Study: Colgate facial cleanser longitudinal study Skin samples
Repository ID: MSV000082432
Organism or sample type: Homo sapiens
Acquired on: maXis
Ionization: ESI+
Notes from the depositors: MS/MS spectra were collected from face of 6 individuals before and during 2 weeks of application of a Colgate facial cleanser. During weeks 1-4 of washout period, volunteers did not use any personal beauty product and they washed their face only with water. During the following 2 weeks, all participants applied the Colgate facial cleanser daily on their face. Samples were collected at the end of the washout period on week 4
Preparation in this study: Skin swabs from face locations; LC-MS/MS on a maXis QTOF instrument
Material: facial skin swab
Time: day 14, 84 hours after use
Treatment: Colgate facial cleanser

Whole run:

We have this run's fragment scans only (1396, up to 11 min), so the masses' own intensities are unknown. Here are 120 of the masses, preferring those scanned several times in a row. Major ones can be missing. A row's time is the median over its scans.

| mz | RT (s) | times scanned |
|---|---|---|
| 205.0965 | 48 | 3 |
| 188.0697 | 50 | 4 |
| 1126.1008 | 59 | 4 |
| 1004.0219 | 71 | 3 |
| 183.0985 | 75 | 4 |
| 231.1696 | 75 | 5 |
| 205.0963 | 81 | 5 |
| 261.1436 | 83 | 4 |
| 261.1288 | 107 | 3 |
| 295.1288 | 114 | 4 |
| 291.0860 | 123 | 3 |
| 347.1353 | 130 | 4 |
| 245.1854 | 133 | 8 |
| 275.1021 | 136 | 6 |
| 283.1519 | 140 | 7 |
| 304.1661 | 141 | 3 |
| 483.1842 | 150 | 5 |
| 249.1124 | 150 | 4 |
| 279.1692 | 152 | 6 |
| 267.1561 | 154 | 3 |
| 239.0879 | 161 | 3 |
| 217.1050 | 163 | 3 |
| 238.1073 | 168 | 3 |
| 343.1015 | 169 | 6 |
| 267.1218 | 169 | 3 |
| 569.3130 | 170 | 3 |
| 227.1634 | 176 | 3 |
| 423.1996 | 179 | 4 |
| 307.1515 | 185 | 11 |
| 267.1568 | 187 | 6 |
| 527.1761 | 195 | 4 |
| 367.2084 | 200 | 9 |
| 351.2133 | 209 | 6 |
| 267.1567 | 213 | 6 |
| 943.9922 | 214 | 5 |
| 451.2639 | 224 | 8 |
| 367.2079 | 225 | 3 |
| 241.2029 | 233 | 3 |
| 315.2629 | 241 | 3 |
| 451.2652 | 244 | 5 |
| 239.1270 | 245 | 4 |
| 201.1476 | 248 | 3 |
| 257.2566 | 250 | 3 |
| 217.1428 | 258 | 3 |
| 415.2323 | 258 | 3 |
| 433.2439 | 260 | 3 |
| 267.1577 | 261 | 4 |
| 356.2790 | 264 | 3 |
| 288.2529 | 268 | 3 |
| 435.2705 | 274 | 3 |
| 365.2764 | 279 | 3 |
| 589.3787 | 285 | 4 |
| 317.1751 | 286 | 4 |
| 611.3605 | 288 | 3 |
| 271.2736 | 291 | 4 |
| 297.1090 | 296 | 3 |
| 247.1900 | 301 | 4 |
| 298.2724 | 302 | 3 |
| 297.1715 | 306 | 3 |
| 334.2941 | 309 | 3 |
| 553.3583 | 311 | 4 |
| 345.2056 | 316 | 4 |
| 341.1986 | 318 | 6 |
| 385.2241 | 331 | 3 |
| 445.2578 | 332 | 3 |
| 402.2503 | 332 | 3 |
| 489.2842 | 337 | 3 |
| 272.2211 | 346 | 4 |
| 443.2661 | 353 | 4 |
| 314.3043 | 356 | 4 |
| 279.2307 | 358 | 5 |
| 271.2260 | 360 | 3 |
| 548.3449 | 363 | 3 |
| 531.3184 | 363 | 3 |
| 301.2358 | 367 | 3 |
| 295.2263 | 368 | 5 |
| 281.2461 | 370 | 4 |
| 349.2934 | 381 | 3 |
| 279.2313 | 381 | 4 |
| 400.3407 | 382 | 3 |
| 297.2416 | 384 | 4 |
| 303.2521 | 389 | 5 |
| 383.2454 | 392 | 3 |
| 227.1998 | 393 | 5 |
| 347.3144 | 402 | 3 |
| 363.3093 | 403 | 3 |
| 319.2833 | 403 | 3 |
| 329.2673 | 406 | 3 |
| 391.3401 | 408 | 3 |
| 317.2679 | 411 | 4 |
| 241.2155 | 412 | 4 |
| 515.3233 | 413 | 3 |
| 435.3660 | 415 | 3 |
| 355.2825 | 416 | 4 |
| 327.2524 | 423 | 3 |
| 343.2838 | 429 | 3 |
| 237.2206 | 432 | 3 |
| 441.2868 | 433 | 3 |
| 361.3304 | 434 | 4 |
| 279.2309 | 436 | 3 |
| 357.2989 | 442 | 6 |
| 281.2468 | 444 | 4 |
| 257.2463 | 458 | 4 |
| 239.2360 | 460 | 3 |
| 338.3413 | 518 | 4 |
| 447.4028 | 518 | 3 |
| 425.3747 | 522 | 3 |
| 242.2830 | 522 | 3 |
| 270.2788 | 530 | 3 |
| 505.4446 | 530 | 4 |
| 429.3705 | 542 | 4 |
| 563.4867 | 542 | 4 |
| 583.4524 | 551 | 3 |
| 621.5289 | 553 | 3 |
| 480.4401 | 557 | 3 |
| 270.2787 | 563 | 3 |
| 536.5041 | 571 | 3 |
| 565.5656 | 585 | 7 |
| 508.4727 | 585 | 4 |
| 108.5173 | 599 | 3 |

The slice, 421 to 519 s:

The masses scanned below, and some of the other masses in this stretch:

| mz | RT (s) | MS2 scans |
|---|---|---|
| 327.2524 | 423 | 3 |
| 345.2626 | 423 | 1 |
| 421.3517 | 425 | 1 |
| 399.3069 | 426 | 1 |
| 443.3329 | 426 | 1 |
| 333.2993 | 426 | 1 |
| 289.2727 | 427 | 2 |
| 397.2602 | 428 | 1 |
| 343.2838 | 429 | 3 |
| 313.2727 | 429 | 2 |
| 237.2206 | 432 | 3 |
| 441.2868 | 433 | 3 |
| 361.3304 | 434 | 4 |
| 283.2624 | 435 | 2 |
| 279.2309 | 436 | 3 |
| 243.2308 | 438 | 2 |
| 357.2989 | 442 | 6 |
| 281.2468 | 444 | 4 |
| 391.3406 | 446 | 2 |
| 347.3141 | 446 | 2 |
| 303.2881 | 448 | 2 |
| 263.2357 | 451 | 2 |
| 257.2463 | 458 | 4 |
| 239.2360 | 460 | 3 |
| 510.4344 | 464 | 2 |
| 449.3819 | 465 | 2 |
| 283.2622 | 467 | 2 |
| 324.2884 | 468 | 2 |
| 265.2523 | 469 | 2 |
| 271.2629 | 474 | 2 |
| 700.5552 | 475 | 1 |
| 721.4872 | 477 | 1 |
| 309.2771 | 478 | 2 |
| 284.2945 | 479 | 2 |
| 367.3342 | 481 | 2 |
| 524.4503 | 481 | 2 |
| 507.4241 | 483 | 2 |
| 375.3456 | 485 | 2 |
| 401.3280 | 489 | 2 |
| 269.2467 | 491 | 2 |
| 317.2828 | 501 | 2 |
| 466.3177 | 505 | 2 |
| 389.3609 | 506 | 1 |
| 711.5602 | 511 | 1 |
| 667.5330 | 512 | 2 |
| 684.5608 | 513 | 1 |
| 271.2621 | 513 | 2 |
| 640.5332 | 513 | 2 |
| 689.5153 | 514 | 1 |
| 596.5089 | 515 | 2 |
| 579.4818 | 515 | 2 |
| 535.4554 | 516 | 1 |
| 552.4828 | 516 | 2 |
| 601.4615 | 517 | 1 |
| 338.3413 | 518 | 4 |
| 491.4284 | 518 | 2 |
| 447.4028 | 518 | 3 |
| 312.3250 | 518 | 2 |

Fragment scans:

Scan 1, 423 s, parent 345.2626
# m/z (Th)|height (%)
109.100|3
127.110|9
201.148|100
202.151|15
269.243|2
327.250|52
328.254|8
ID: Ion formula probably C19H37O5+.
Peak assignments: 201.148 C11H21O3+ (C8H16O2 lost); 327.250 C19H35O4+ (H2O lost)

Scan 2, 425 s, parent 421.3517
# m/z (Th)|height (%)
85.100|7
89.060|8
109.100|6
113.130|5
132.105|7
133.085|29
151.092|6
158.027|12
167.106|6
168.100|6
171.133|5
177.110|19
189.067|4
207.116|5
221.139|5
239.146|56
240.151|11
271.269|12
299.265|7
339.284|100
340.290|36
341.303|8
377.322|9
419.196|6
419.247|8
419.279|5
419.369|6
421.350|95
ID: Ion formula probably C23H49O6+. This scan alone may not settle the call. Some main peaks are unassigned, so the spectrum may be mixed.

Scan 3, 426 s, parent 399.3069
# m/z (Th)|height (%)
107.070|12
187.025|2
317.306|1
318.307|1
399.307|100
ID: Likely formula C21H44O5 ([M+Na]+, ion C21H44NaO5+). Another ion of the same compound would help confirm this. Estimated probability 0.90.
Peak assignments: 107.070 C4H11O3+; 317.306 C19H41O3+ (C2H3NaO2 lost); 399.307 C21H44NaO5+ precursor

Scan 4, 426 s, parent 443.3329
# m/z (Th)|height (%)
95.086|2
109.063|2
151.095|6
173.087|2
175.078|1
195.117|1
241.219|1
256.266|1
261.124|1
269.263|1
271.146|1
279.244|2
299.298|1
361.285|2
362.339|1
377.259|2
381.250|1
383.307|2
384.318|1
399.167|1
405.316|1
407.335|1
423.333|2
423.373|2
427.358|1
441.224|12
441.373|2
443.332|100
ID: The ion is C23H48NaO6+. Another ion of the same compound would help confirm this.

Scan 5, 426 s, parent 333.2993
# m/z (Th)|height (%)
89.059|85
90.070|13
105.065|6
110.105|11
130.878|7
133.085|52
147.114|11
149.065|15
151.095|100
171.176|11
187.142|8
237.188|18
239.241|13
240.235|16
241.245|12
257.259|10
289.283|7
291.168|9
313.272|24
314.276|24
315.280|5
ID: Ion formula probably C19H41O4+. Some main peaks are unassigned, so the spectrum may be mixed.

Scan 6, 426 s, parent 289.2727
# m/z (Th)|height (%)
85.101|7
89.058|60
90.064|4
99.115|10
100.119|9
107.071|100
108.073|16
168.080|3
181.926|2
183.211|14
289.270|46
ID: Likely formula C17H36O3 ([M+H]+, ion C17H37O3+). This scan alone may not settle the call. Estimated probability 0.89.
Chance of each structure for C17H36O3 [M+H]+: 2-(2-tridecoxyethoxy)ethanol, CCCCCCCCCCCCCOCCOCCO: 10%; not listed: 90%
Peak assignments: 85.101 C6H13+; 107.071 C4H11O3+ (C13H26 lost); 183.211 C13H27+ (C4H10O3 lost); 289.270 C17H37O3+ precursor

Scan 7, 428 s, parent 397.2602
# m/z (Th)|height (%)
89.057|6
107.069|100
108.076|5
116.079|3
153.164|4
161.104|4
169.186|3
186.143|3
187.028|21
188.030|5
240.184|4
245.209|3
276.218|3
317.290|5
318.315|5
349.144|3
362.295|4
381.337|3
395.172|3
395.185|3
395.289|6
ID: Ion formula probably C19H41O6S+. This scan alone may not settle the call. Estimated probability 0.80.
Chance of each structure for C19H40O6S [M+H]+: CCCCCCCCCCCC(CCS(=O)(=O)O)COCCOCCO: 15%; CCCCCCC(CCCC)COCCOCCOCCCS(=O)(=O)O: 11%; 2-(2-pentadecoxyethoxy)ethyl hydrogen sulfate, CCCCCCCCCCCCCCCOCCOCCOS(=O)(=O)O: 3%; not listed: 71%
Peak assignments: 107.069 C4H11O3+; 187.028 C4H11O6S+

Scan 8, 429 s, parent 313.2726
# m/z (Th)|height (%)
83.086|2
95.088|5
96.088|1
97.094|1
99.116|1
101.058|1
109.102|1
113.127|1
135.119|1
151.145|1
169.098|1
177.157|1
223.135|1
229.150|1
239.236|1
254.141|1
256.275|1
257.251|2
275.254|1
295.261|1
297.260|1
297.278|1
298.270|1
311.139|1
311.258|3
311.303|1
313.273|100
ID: Likely formula C19H36O3 ([M+H]+, ion C19H37O3+).

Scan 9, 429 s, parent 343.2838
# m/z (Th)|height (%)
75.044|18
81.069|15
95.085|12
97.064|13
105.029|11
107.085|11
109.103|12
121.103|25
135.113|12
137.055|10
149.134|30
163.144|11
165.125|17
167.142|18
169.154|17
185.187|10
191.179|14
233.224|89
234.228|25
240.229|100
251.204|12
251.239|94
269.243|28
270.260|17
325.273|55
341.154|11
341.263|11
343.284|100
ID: The ion is C20H39O4+.

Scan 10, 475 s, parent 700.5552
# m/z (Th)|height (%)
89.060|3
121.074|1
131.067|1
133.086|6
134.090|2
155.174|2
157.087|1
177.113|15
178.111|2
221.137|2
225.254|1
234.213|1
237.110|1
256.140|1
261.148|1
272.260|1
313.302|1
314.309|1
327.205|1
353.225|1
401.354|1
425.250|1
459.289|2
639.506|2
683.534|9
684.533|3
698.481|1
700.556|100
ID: Tentatively CCCCCCCCCCCCCCCCOCCOCCOCCOCCOCCOCCOCCOCCOCCOCCO or a related isomer (C36H74O11, [M+NH4]+). Estimated probability 0.68. Class: Organooxygen compounds.
Peak assignments: 89.060 C4H9O2+; 133.086 C6H13O3+; 157.087 C8H13O3+; 177.113 C8H17O4+; 221.137 C10H21O5+; 256.140 C9H22NO7+; 261.148 C16H21O3+; 272.260 C16H34NO2+; 639.506 C34H71O10+ (C2H7NO lost); 683.534 C36H75O11+ (NH3 lost); 700.556 C36H78NO11+ precursor

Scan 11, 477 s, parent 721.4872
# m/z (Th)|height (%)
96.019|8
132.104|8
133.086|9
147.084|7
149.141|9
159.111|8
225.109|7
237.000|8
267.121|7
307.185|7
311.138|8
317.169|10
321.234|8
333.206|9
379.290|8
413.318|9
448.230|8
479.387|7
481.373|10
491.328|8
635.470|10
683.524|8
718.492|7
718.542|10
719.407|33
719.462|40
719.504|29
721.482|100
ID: Elutes with scan 10, and together they fit one molecule, C36H74O11, as [M+NH4]+ there and [M+K]+ here. The ion is then C36H74KO11+.

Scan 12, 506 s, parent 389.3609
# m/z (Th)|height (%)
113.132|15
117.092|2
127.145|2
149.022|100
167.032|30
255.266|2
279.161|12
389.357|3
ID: Ion formula probably C23H49O4+.

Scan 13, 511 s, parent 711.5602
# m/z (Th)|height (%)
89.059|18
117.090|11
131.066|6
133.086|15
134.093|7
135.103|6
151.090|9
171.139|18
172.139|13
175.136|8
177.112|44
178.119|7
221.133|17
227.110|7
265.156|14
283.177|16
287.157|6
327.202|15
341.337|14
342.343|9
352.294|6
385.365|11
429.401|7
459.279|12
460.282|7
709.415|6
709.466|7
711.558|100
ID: Likely formula C38H78O11 ([M+H]+, ion C38H79O11+). Estimated probability 0.72.
Chance of each structure for C38H78O11 [M+H]+: CCCCCCCCCCCCCCCCCCOCCOCCOCCOCCOCCOCCOCCOCCOCCOCCO: 37%; CCCCCCCCCC(CCCCCCCC)OCCOCCOCCOCCOCCOCCOCCOCCOCCOCCO: 6%; CCCCCCCCCCCCCCCCCCOCCOCCOCCOCCOCCOCCOCCOCC(O)COC(C)CO: 4%; CCCCCCCCCCCCCOCCOCCOCCOCCOCCOCCOCCOCCOCCOCCOCC(C)CC: 3%; not listed: 50%
Peak assignments: 117.090 C6H13O2+; 221.133 C17H17+; 227.110 C8H19O7+; 283.177 C12H27O7+; 327.202 C14H31O8+; 385.365 C24H49O3+; 459.279 C20H43O11+; 711.558 C38H79O11+ precursor

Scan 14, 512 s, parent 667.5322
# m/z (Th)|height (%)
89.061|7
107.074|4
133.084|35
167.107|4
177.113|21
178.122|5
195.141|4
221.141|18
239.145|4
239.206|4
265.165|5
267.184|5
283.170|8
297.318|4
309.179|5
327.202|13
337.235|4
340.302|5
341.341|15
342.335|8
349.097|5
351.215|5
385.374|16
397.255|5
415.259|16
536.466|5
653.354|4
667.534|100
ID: Ion formula probably C36H75O10+. This scan alone may not settle the call.

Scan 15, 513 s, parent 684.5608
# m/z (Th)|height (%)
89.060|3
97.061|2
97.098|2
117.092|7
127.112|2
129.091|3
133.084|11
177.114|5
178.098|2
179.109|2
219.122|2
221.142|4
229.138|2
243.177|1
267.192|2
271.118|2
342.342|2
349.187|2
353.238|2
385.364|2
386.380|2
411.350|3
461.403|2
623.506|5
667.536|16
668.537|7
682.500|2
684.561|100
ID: Ion formula probably C36H78NO10+. Estimated probability 0.58.
Peak assignments: 117.092 C6H13O2+; 127.112 C8H15O+; 129.091 C7H13O2+; 219.122 C10H19O5+; 271.118 C13H19O6+; 349.187 C16H29O8+; 623.506 C34H71O9+ (C2H7NO lost); 667.536 C36H75O10+ (NH3 lost); 684.561 C36H78NO10+ precursor

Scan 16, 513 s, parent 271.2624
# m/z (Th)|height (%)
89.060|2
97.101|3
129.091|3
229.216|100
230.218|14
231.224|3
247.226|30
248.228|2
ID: Likely formula C17H34O2 ([M+H]+, ion C17H35O2+). Estimated probability 0.99.
Peak assignments: 229.216 C14H29O2+ (C3H6 lost)

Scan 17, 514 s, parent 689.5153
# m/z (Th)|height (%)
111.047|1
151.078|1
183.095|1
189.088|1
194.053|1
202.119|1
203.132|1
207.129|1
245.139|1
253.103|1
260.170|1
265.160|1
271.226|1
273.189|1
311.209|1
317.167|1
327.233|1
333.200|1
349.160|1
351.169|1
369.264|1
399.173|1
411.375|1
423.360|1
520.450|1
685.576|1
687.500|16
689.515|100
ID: Ion formula probably C36H74NaO10+. Another ion of the same compound would help confirm this.

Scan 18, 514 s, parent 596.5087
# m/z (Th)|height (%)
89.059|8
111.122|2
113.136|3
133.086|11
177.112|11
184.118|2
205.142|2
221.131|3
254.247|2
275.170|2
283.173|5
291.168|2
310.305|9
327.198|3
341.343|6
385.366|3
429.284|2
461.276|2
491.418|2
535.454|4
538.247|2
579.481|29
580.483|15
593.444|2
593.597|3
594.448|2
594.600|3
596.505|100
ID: Ion formula probably C32H70NO8+. Estimated probability 0.58.
Chance of each structure for C32H66O8 [M+NH4]+: CCCCCCCCCCCCCCCCCCOCCOCCOCCOCCOCCOCCOCCO: 20%; not listed: 80%
Peak assignments: 205.142 C10H21O4+; 254.247 C16H32NO+; 283.173 C12H27O7+; 535.454 C30H63O7+ (C2H7NO lost); 579.481 C32H67O8+ (NH3 lost); 596.505 C32H70NO8+ precursor

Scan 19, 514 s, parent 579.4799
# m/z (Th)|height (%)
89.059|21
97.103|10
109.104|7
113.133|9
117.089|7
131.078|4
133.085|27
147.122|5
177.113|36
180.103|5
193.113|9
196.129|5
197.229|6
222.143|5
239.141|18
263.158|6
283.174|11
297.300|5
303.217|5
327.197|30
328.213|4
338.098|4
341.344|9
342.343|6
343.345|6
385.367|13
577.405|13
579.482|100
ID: Ion formula probably C32H67O8+.

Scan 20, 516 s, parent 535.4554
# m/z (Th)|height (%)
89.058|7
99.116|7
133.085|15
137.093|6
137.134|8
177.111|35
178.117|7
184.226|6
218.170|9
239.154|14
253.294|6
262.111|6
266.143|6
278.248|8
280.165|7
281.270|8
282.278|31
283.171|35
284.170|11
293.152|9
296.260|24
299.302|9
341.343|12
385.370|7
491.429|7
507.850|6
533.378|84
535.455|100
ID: Ion formula probably C30H63O7+.

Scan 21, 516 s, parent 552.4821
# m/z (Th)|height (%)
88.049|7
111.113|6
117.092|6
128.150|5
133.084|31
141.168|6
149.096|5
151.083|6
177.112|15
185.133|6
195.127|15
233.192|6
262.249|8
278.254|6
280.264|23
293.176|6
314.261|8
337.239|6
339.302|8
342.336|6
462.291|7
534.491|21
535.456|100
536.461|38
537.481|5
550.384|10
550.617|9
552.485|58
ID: The ion is C30H66NO7+. Estimated probability 0.96. Class: Organooxygen compounds. This scan alone may not settle the call.
Peak assignments: 117.092 C6H13O2+; 149.096 C10H13O+; 185.133 C14H17+; 280.264 C18H34NO+; 535.456 C30H63O7+ (NH3 lost); 552.485 C30H66NO7+ precursor

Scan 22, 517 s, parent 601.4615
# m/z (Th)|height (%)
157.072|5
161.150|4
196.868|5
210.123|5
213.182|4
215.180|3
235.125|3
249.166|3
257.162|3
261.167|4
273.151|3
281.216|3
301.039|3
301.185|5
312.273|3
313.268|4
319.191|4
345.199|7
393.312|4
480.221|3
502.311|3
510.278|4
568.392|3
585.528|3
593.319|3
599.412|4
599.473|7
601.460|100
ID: Ion formula probably C32H66NaO8+. Another ion of the same compound would help confirm this.

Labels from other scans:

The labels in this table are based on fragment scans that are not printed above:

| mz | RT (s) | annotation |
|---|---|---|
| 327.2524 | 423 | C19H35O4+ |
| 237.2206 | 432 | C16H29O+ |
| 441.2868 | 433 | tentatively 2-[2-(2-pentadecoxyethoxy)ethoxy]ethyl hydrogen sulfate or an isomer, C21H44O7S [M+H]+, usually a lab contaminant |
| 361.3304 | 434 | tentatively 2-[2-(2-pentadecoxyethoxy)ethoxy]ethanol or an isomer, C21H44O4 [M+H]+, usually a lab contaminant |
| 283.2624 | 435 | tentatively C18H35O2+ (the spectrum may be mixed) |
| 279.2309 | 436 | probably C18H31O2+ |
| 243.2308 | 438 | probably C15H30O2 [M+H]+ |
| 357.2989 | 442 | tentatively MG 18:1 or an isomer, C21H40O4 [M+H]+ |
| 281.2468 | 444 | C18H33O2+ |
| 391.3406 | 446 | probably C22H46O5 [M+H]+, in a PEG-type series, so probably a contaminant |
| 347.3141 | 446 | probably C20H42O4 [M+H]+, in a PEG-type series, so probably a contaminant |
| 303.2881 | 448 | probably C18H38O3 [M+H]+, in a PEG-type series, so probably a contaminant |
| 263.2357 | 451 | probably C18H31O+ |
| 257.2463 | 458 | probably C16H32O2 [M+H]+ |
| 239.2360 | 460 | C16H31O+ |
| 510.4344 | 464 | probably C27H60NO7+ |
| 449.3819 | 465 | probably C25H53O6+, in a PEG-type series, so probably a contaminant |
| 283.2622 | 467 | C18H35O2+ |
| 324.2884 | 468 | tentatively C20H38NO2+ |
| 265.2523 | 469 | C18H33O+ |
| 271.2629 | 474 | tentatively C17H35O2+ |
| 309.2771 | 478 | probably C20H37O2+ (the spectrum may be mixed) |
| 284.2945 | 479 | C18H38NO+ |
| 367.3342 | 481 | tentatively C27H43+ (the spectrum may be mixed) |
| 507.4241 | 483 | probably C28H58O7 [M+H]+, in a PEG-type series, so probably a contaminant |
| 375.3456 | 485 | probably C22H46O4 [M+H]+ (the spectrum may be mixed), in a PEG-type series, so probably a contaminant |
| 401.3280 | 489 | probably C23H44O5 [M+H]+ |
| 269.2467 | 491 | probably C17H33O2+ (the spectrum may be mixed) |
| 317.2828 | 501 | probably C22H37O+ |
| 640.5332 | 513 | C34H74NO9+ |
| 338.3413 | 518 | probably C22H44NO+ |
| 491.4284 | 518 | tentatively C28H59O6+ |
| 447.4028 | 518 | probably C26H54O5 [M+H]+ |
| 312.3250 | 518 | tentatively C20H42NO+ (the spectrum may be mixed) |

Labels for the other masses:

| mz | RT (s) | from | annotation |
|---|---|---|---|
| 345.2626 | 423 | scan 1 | tentatively C19H37O5+ |
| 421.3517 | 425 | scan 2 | tentatively C23H49O6+ (the spectrum may be mixed) |
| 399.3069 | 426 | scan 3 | probably C21H44O5 [M+Na]+ |
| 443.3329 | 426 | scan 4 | probably C23H48NaO6+ |
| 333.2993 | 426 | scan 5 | tentatively C19H41O4+ (the spectrum may be mixed) |
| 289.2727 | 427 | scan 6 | probably C17H36O3 [M+H]+ |
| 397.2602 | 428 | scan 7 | tentatively C19H41O6S+ |
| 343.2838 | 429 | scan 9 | probably C20H39O4+ |
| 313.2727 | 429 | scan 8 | probably C19H36O3 [M+H]+ |
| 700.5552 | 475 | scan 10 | tentatively CCCCCCCCCCCCCCCCOCCOCCOCCOCCOCCOCCOCCOCCOCCOCCO or an isomer, C36H74O11 [M+NH4]+, usually a lab contaminant |
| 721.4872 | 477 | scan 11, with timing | probably [M+K]+ of the molecule that gives 700.5552 (C36H74O11), usually a lab contaminant |
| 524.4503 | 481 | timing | probably [M+NH4]+ of the molecule that gives 507.4241 (C28H58O7), in a PEG-type series, so probably a contaminant |
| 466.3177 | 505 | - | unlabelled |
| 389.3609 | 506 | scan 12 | tentatively C23H49O4+ |
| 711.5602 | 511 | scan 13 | probably C38H78O11 [M+H]+ |
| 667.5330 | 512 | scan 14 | tentatively C36H75O10+ |
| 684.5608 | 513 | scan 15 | tentatively C36H78NO10+ |
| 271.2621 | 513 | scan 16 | probably C17H34O2 [M+H]+ |
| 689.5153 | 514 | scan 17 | tentatively C36H74NaO10+ |
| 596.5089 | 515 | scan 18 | tentatively C32H70NO8+ |
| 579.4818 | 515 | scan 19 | tentatively C32H67O8+ |
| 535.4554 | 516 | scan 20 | tentatively C30H63O7+ |
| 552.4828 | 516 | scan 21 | probably C30H66NO7+ |
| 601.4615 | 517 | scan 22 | tentatively C32H66NaO8+ |

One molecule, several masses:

- At 475 s, 2 masses probably come from one molecule, tentatively CCCCCCCCCCCCCCCCOCCOCCOCCOCCOCCOCCOCCOCCOCCOCCO or an isomer (C36H74O11), usually a lab contaminant: 700.5552 [M+NH4]+ and 721.4872 [M+K]+.
- At 483 s, 2 masses probably come from one molecule, C28H58O7, in a PEG-type series, so probably a contaminant: 507.4241 [M+H]+ and 524.4503 [M+NH4]+.